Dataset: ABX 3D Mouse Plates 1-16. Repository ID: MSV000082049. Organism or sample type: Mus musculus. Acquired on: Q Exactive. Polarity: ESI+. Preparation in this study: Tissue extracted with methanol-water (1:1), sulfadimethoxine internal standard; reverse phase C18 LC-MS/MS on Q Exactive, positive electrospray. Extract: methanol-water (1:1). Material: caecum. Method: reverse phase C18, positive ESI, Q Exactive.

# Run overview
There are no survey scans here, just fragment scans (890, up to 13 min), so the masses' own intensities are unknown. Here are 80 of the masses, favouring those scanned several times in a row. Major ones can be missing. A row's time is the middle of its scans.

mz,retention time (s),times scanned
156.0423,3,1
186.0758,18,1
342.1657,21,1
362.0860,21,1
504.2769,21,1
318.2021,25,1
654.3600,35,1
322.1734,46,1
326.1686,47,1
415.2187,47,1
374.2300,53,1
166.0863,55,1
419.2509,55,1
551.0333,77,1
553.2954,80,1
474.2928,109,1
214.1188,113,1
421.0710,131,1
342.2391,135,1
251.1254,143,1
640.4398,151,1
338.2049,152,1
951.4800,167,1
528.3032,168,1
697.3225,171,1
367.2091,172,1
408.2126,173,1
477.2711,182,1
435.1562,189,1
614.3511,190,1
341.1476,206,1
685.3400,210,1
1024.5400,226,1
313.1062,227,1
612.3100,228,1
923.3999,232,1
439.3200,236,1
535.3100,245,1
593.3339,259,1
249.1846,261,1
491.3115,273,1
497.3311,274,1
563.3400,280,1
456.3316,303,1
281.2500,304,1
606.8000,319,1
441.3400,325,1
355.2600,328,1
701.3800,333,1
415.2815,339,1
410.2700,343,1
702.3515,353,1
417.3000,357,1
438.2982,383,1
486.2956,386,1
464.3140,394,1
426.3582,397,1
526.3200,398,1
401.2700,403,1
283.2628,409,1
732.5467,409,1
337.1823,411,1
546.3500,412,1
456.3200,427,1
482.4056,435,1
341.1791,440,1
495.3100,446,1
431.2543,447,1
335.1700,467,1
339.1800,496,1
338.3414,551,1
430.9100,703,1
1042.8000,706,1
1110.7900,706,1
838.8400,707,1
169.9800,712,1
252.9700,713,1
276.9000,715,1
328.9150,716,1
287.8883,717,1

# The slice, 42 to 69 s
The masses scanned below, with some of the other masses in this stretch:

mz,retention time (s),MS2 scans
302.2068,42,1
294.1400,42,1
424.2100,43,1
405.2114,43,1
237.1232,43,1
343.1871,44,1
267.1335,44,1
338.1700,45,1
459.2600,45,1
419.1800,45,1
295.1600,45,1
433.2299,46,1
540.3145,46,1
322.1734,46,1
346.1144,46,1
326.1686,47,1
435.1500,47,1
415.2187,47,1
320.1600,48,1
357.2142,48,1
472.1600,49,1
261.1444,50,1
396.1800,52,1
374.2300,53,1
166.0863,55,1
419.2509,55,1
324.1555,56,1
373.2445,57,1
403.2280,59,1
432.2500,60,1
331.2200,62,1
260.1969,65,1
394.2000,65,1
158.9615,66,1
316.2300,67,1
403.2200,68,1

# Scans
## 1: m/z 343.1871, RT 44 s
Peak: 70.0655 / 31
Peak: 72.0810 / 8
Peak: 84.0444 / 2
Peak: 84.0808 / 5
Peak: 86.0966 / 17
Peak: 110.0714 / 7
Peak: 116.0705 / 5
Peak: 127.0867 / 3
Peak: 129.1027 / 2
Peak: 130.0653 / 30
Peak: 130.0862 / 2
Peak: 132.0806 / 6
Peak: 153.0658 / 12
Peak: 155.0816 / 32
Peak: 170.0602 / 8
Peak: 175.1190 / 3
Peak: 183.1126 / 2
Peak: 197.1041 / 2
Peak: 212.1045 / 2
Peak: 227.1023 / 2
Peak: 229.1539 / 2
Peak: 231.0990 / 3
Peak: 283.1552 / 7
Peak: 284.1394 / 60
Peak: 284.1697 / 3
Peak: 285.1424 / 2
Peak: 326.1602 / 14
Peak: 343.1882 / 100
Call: Best ion formula, uncertain: C17H23N6O2+.
Candidates for C17H22N6O2 [M+H]+, with the chance of each:
  NC(N)=NCCCC1NC(=O)C(Cc2c[nH]c3ccccc23)NC1=O, p=35%
  none of these, p=65%
Peak formulas, by exact mass:
  70.0655 C4H8N+
  72.0810 C4H10N+
  84.0808 C5H10N+
  86.0966 C5H12N+
  110.0714 C5H8N3+
  116.0705 C5H10NO2+
  127.0867 C6H11N2O+
  129.1027 C6H13N2O+
  130.0653 C9H8N+
  132.0806 C9H10N+
  153.0658 C7H9N2O2+
  155.0816 C7H11N2O2+
  170.0602 C11H8NO+
  175.1190 C6H15N4O2+
  231.0990 C10H11N6O+
  283.1552 C16H19N4O+ loss of CH4N2O
  284.1394 C16H18N3O2+ loss of CH5N3
  326.1602 C17H20N5O2+ loss of NH3
  343.1882 precursor

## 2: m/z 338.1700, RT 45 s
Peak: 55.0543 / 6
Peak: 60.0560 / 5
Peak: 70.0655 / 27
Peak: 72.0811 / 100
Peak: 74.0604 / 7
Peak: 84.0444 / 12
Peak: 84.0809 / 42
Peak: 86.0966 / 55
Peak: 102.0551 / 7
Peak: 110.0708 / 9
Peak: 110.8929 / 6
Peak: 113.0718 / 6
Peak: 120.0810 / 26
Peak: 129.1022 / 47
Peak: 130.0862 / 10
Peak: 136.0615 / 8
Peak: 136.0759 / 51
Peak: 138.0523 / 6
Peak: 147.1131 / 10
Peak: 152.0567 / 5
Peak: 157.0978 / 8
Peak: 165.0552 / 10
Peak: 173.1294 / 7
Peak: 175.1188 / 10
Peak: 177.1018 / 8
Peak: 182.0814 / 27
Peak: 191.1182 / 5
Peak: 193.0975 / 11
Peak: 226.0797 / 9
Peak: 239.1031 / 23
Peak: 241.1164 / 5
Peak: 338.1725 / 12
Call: Tentatively Val-Gly-Tyr, CC(C)C(N)C(=O)NCC(=O)NC(Cc1ccc(O)cc1)C(=O)O or a related isomer (C16H23N3O5, [M+H]+).
Candidates for C16H23N3O5 [M+H]+, with the chance of each:
  Val-Gly-Tyr, CC(C)C(N)C(=O)NCC(=O)NC(Cc1ccc(O)cc1)C(=O)O, p=34%
  Gly-Val-Tyr, CC(C)C(NC(=O)CN)C(=O)NC(Cc1ccc(O)cc1)C(=O)O, p=8%
  none of these, p=58%
Peak formulas, by exact mass:
  55.0543 C4H7+
  70.0655 C4H8N+
  72.0811 C4H10N+
  74.0604 C3H8NO+
  84.0444 C4H6NO+
  84.0809 C5H10N+
  86.0966 C5H12N+
  102.0551 C4H8NO2+
  110.0708 C5H8N3+
  113.0718 C5H9N2O+
  120.0810 C8H10N+
  129.1022 C6H13N2O+
  130.0862 C6H12NO2+
  136.0615 C4H10NO4+
  136.0759 C8H10NO+
  147.1131 C6H15N2O2+
  157.0978 C7H13N2O2+
  165.0552 C9H9O3+
  173.1294 C8H17N2O2+
  177.1018 C10H13N2O+
  182.0814 C9H12NO3+
  191.1182 C11H15N2O+
  193.0975 C10H13N2O2+
  239.1031 C11H15N2O4+ loss of C5H9NO
  338.1725 precursor

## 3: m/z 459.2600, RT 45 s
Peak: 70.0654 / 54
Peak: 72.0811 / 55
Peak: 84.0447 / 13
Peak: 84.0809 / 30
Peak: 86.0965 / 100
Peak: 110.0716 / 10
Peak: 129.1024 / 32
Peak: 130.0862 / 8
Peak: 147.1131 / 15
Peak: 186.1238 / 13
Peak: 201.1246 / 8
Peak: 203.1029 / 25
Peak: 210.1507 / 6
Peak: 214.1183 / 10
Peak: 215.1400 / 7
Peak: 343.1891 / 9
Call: Best ion formula, uncertain: C24H35N4O5+. This spectrum alone may not be enough to confirm it.
Candidates for C24H34N4O5 [M+H]+, with the chance of each:
  CC(C)C(N)C(=O)N1CCCC1C(=O)N1CCCC1C(=O)NC(Cc1ccccc1)C(=O)O (in silico), p=14%
  none of these, p=86%
Peak formulas, by exact mass:
  70.0654 C4H8N+
  72.0811 C4H10N+
  84.0447 C4H6NO+
  84.0809 C5H10N+
  86.0965 C5H12N+
  110.0716 C5H8N3+
  129.1024 C6H13N2O+
  130.0862 C6H12NO2+
  147.1131 C6H15N2O2+
  186.1238 C8H16N3O2+
  201.1246 C9H17N2O3+
  203.1029 C8H15N2O4+
  214.1183 C9H16N3O3+
  215.1400 C10H19N2O3+

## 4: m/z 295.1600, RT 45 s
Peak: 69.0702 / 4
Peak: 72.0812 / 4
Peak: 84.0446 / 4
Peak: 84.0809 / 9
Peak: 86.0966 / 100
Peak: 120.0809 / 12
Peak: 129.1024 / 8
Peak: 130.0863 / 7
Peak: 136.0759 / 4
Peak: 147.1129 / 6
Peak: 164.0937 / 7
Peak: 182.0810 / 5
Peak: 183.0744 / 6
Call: By mass alone: 147.1129 C6H15N2O2+, 130.0863 C6H12NO2+, 129.1024 C6H13N2O+, 120.0809 C8H10N+, 86.0966 C5H12N+, 84.0809 C5H10N+. Possible markers: 86.0966 (leucine or isoleucine immonium). Formula: undetermined. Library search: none.

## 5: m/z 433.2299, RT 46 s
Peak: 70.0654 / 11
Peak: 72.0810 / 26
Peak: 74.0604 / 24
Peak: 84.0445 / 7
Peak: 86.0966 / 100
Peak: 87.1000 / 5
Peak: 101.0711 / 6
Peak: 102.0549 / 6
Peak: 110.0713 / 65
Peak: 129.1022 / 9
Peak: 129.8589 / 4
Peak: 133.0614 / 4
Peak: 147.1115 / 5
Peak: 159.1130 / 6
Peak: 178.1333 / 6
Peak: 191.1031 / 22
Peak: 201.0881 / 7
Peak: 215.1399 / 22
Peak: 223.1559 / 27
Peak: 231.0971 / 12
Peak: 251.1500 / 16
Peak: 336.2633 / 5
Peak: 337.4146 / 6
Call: Likely formula C18H32N4O8 ([M+H]+, ion C18H33N4O8+).
Peak formulas, by exact mass:
  70.0654 C4H8N+
  72.0810 C4H10N+
  74.0604 C3H8NO+
  84.0445 C4H6NO+
  86.0966 C5H12N+
  101.0711 C4H9N2O+
  102.0549 C4H8NO2+
  110.0713 C5H8N3+
  129.1022 C6H13N2O+
  133.0614 C4H9N2O3+
  159.1130 C7H15N2O2+
  178.1333 C10H16N3+
  191.1031 C7H15N2O4+
  201.0881 C8H13N2O4+
  215.1399 C10H19N2O3+
  223.1559 C11H19N4O+
  231.0971 C9H15N2O5+

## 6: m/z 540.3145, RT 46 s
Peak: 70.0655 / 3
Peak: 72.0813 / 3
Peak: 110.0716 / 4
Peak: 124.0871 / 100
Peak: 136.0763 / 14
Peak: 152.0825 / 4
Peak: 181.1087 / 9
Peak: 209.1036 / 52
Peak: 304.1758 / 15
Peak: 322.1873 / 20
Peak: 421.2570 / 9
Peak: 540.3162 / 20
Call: Likely formula C24H41N7O7 ([M+H]+, ion C24H42N7O7+).
Peak formulas, by exact mass:
  124.0871 C6H10N3+
  136.0763 C8H10NO+
  152.0825 C7H10N3O+
  181.1087 C8H13N4O+
  209.1036 C9H13N4O2+
  421.2570 C20H33N6O4+
  540.3162 precursor

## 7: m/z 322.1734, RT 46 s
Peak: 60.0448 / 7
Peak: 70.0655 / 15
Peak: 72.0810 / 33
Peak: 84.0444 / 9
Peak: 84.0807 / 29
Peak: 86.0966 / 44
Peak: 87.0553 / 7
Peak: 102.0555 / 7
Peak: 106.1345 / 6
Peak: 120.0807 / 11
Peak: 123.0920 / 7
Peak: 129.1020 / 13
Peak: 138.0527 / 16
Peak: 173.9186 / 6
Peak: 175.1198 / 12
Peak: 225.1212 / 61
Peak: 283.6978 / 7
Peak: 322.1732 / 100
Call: Likely formula C14H25N3O4 ([M+Na]+, ion C14H25N3NaO4+).
Candidates for C14H25N3O4 [M+Na]+, with the chance of each:
  Leu-Ala-Pro, CC(C)CC(N)C(=O)NC(C)C(=O)N1CCCC1C(=O)O, p=22%
  Ile-Ala-Pro, CCC(C)C(N)C(=O)NC(C)C(=O)N1CCCC1C(=O)O, p=10%
  none of these, p=68%
Peak formulas, by exact mass:
  60.0448 C2H6NO+
  70.0655 C4H8N+
  72.0810 C4H10N+
  84.0444 C4H6NO+
  84.0807 C5H10N+
  86.0966 C5H12N+
  87.0553 C3H7N2O+
  102.0555 C4H8NO2+
  120.0807 C8H10N+
  123.0920 C7H11N2+
  129.1020 C6H13N2O+
  138.0527 C5H9NNaO2+
  175.1198 C9H16N2Na+
  225.1212 C9H18N2NaO3+ loss of C5H7NO
  322.1732 precursor

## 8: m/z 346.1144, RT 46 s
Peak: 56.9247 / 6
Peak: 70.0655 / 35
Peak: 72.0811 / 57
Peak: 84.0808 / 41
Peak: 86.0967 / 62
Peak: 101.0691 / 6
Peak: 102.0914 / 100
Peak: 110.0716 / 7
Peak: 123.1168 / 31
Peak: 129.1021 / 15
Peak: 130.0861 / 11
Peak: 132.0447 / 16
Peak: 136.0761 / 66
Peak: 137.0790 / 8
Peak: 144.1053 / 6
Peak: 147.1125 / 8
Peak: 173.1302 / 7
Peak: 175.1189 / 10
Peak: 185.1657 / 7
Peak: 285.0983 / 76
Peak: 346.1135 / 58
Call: By mass alone: 147.1125 C6H15N2O2+, 136.0761 C8H10NO+, 123.1168 C9H15+, 110.0716 C5H8N3+, 102.0914 C5H12NO+, 86.0967 C5H12N+, 84.0808 C5H10N+, 72.0811 C4H10N+, 70.0655 C4H8N+. Possible markers: 136.0761 (tyrosine immonium), 86.0967 (leucine or isoleucine immonium), 84.0808 (lysine or pipecolate immonium). Tentative formulas, best first: C15H16N5O5+ 0.42. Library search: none.

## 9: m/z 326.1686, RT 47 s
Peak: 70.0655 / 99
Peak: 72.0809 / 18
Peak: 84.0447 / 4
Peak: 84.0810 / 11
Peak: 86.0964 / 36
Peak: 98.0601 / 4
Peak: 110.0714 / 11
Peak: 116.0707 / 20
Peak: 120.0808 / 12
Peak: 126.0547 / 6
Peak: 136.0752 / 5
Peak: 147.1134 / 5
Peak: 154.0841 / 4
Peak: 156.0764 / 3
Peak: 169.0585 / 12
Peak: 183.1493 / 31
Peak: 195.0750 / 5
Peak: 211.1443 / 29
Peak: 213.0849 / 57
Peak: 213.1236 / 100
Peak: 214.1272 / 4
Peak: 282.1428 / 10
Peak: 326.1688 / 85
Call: Likely formula C13H25N3O5 ([M+Na]+, ion C13H25N3NaO5+).
Peak formulas, by exact mass:
  70.0655 C4H8N+
  72.0809 C4H10N+
  84.0810 C5H10N+
  86.0964 C5H12N+
  98.0601 C5H8NO+
  110.0714 C5H8N3+
  116.0707 C5H10NO2+
  120.0808 C8H10N+
  126.0547 C6H8NO2+
  136.0752 C8H10NO+
  147.1134 C6H15N2O2+
  154.0841 C6H13NNaO2+
  169.0585 C5H10N2NaO3+
  183.1493 C10H19N2O+
  195.0750 C7H12N2NaO3+
  211.1443 C11H19N2O2+
  213.0849 C7H14N2NaO4+
  213.1236 C10H17N2O3+
  282.1428 C11H21N3NaO4+ loss of C2H4O
  326.1688 precursor

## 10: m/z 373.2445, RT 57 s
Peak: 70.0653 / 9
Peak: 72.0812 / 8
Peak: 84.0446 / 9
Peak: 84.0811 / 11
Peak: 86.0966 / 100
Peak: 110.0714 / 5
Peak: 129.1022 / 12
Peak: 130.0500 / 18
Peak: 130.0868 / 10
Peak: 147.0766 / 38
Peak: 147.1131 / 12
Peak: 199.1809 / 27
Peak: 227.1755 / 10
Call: Tentatively Ile-Ile-Gln, CCC(C)C(N)C(=O)NC(C(=O)NC(CCC(N)=O)C(=O)O)C(C)CC or a related isomer (C17H32N4O5, [M+H]+).
Candidates for C17H32N4O5 [M+H]+, with the chance of each:
  Ile-Ile-Gln, CCC(C)C(N)C(=O)NC(C(=O)NC(CCC(N)=O)C(=O)O)C(C)CC, p=12%
  Ile-Leu-Gln, CCC(C)C(N)C(=O)NC(CC(C)C)C(=O)NC(CCC(N)=O)C(=O)O, p=4%
  Leu-Leu-Gln, CC(C)CC(N)C(=O)NC(CC(C)C)C(=O)NC(CCC(N)=O)C(=O)O, p=3%
  none of these, p=81%
Peak formulas, by exact mass:
  70.0653 C4H8N+
  72.0812 C4H10N+
  84.0446 C4H6NO+
  84.0811 C5H10N+
  86.0966 C5H12N+
  110.0714 C5H8N3+
  129.1022 C6H13N2O+
  130.0500 C5H8NO3+
  130.0868 C6H12NO2+
  147.0766 C5H11N2O3+
  147.1131 C6H15N2O2+
  199.1809 C11H23N2O+
  227.1755 C12H23N2O2+

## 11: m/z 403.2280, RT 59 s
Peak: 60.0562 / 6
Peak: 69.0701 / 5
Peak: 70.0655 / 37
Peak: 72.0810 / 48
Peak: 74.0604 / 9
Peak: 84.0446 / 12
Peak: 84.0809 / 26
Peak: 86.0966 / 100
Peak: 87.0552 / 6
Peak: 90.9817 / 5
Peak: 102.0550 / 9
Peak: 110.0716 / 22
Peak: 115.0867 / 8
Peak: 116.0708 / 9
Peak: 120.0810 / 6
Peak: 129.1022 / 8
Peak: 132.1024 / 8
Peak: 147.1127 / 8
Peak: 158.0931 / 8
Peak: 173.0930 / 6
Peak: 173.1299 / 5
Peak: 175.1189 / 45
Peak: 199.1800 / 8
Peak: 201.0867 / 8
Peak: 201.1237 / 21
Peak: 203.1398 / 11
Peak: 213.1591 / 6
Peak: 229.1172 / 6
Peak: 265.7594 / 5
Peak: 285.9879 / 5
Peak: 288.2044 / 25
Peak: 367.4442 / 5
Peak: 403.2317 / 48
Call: Tentatively leucylaspartylarginine, CC(C)CC(N)C(=O)NC(CC(=O)O)C(=O)NC(CCCN=C(N)N)C(=O)O or a related isomer (C16H30N6O6, [M+H]+).
Peak formulas, by exact mass:
  69.0701 C5H9+
  70.0655 C4H8N+
  72.0810 C4H10N+
  74.0604 C3H8NO+
  84.0446 C4H6NO+
  84.0809 C5H10N+
  86.0966 C5H12N+
  87.0552 C3H7N2O+
  102.0550 C4H8NO2+
  110.0716 C5H8N3+
  115.0867 C5H11N2O+
  116.0708 C5H10NO2+
  120.0810 C8H10N+
  129.1022 C6H13N2O+
  132.1024 C6H14NO2+
  147.1127 C6H15N2O2+
  158.0931 C6H12N3O2+
  173.0930 C7H13N2O3+
  175.1189 C6H15N4O2+
  199.1800 C11H23N2O+
  201.0867 C8H13N2O4+
  201.1237 C9H17N2O3+
  203.1398 C9H19N2O3+
  288.2044 C12H26N5O3+
  403.2317 precursor

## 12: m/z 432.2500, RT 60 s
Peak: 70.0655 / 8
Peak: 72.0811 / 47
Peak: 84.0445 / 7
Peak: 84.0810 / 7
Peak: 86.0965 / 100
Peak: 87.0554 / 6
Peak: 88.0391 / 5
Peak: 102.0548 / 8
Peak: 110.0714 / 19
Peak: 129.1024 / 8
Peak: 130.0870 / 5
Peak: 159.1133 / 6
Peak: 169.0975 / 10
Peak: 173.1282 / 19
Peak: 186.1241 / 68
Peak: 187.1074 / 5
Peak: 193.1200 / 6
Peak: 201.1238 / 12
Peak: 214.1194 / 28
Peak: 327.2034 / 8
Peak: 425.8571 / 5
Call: By mass alone: 169.0975 C8H13N2O2+, 159.1133 C7H15N2O2+, 130.0870 C6H12NO2+, 129.1024 C6H13N2O+, 110.0714 C5H8N3+, 102.0548 C4H8NO2+, 87.0554 C3H7N2O+, 86.0965 C5H12N+, 84.0810 C5H10N+, 84.0445 C4H6NO+, 72.0811 C4H10N+, 70.0655 C4H8N+. Possible markers: 110.0714 (histidine immonium), 86.0965 (leucine or isoleucine immonium). Tentative formulas, best first: C23H34N3O5+ 0.13. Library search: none.

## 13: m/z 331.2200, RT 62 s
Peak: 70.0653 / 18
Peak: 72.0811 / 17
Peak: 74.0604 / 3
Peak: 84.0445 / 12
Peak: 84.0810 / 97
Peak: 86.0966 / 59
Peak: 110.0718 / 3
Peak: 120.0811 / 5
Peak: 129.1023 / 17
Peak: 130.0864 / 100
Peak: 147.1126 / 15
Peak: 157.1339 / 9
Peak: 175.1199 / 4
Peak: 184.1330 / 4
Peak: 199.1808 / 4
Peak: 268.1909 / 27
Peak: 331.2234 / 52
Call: By mass alone: 147.1126 C6H15N2O2+, 130.0864 C6H12NO2+, 129.1023 C6H13N2O+, 86.0966 C5H12N+, 84.0810 C5H10N+, 84.0445 C4H6NO+, 72.0811 C4H10N+, 70.0653 C4H8N+. Possible markers: 86.0966 (leucine or isoleucine immonium), 84.0810 (lysine or pipecolate immonium), 70.0653 (proline immonium). Formula: undetermined. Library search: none.

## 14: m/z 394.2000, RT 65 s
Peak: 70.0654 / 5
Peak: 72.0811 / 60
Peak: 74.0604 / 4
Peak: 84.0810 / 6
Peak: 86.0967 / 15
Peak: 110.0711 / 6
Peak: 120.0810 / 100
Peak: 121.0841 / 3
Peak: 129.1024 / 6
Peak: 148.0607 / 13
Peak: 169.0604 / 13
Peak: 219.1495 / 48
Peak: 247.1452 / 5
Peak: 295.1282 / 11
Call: By mass alone: 169.0604 C7H9N2O3+, 129.1024 C6H13N2O+, 120.0810 C8H10N+, 110.0711 C5H8N3+, 86.0967 C5H12N+, 84.0810 C5H10N+, 72.0811 C4H10N+. Possible markers: 120.0810 (phenylalanine immonium), 86.0967 (leucine or isoleucine immonium). Tentative formulas, best first: C16H32N3O6S+ 0.45. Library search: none.

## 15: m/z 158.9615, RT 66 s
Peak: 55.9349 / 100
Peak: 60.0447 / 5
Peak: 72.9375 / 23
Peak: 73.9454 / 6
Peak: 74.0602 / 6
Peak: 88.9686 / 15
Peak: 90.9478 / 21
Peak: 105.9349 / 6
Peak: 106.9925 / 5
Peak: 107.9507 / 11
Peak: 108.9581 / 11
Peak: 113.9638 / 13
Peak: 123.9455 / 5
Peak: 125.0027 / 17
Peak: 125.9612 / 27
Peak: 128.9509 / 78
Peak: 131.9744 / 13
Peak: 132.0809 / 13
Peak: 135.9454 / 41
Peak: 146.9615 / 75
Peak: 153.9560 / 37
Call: Reads as salt cluster ion.

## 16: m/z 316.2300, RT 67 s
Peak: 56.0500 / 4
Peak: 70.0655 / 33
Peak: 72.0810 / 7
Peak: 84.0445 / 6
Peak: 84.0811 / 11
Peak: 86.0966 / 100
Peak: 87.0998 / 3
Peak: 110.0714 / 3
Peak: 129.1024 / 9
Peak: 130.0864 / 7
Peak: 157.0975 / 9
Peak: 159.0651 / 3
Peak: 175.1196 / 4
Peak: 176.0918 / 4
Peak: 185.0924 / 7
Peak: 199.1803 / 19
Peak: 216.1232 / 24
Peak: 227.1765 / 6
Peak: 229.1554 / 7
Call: By mass alone: 130.0864 C6H12NO2+, 86.0966 C5H12N+, 84.0811 C5H10N+, 84.0445 C4H6NO+, 72.0810 C4H10N+, 70.0655 C4H8N+. Possible markers: 86.0966 (leucine or isoleucine immonium), 70.0655 (proline immonium). Tentative formulas, best first: C17H34NO2S+ 0.18. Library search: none.

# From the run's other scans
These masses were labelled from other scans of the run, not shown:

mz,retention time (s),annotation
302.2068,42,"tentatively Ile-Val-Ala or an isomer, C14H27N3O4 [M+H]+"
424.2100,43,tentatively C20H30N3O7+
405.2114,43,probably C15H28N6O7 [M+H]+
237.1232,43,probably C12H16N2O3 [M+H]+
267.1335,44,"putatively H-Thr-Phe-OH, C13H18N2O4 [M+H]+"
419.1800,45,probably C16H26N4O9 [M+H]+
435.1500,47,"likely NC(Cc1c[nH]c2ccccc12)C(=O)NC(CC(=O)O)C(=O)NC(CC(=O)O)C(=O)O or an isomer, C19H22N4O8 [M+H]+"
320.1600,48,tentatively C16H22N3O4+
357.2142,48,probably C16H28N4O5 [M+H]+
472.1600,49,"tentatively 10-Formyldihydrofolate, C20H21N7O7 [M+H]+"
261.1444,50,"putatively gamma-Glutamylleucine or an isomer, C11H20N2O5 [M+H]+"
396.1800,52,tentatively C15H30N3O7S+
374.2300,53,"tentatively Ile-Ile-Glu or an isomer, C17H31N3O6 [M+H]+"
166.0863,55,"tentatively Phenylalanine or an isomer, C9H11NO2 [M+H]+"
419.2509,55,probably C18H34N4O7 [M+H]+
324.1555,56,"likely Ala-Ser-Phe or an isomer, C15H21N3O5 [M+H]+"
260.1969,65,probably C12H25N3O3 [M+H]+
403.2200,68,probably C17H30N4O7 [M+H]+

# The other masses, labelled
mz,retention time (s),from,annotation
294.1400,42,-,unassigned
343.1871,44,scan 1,tentatively C17H23N6O2+
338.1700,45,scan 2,"tentatively Val-Gly-Tyr or an isomer, C16H23N3O5 [M+H]+"
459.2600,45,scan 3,tentatively C24H35N4O5+
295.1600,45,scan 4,unassigned
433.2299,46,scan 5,probably C18H32N4O8 [M+H]+
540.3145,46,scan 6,probably C24H41N7O7 [M+H]+
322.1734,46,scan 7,probably C14H25N3O4 [M+Na]+
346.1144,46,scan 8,unassigned
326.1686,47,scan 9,probably C13H25N3O5 [M+Na]+
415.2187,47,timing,probably [M+H-H2O]+ of the molecule that gives 433.2299 (C18H32N4O8)
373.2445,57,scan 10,"tentatively Ile-Ile-Gln or an isomer, C17H32N4O5 [M+H]+"
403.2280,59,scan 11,"tentatively leucylaspartylarginine or an isomer, C16H30N6O6 [M+H]+"
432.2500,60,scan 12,unassigned
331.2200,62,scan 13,unassigned
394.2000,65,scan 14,unassigned
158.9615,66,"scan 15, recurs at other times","probably a salt cluster ion (perhaps background, or a peak's tail)"
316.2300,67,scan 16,unassigned

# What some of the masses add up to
- At 46 s, 2 masses probably come from one molecule, C18H32N4O8: 433.2299 [M+H]+ and 415.2187 [M+H-H2O]+.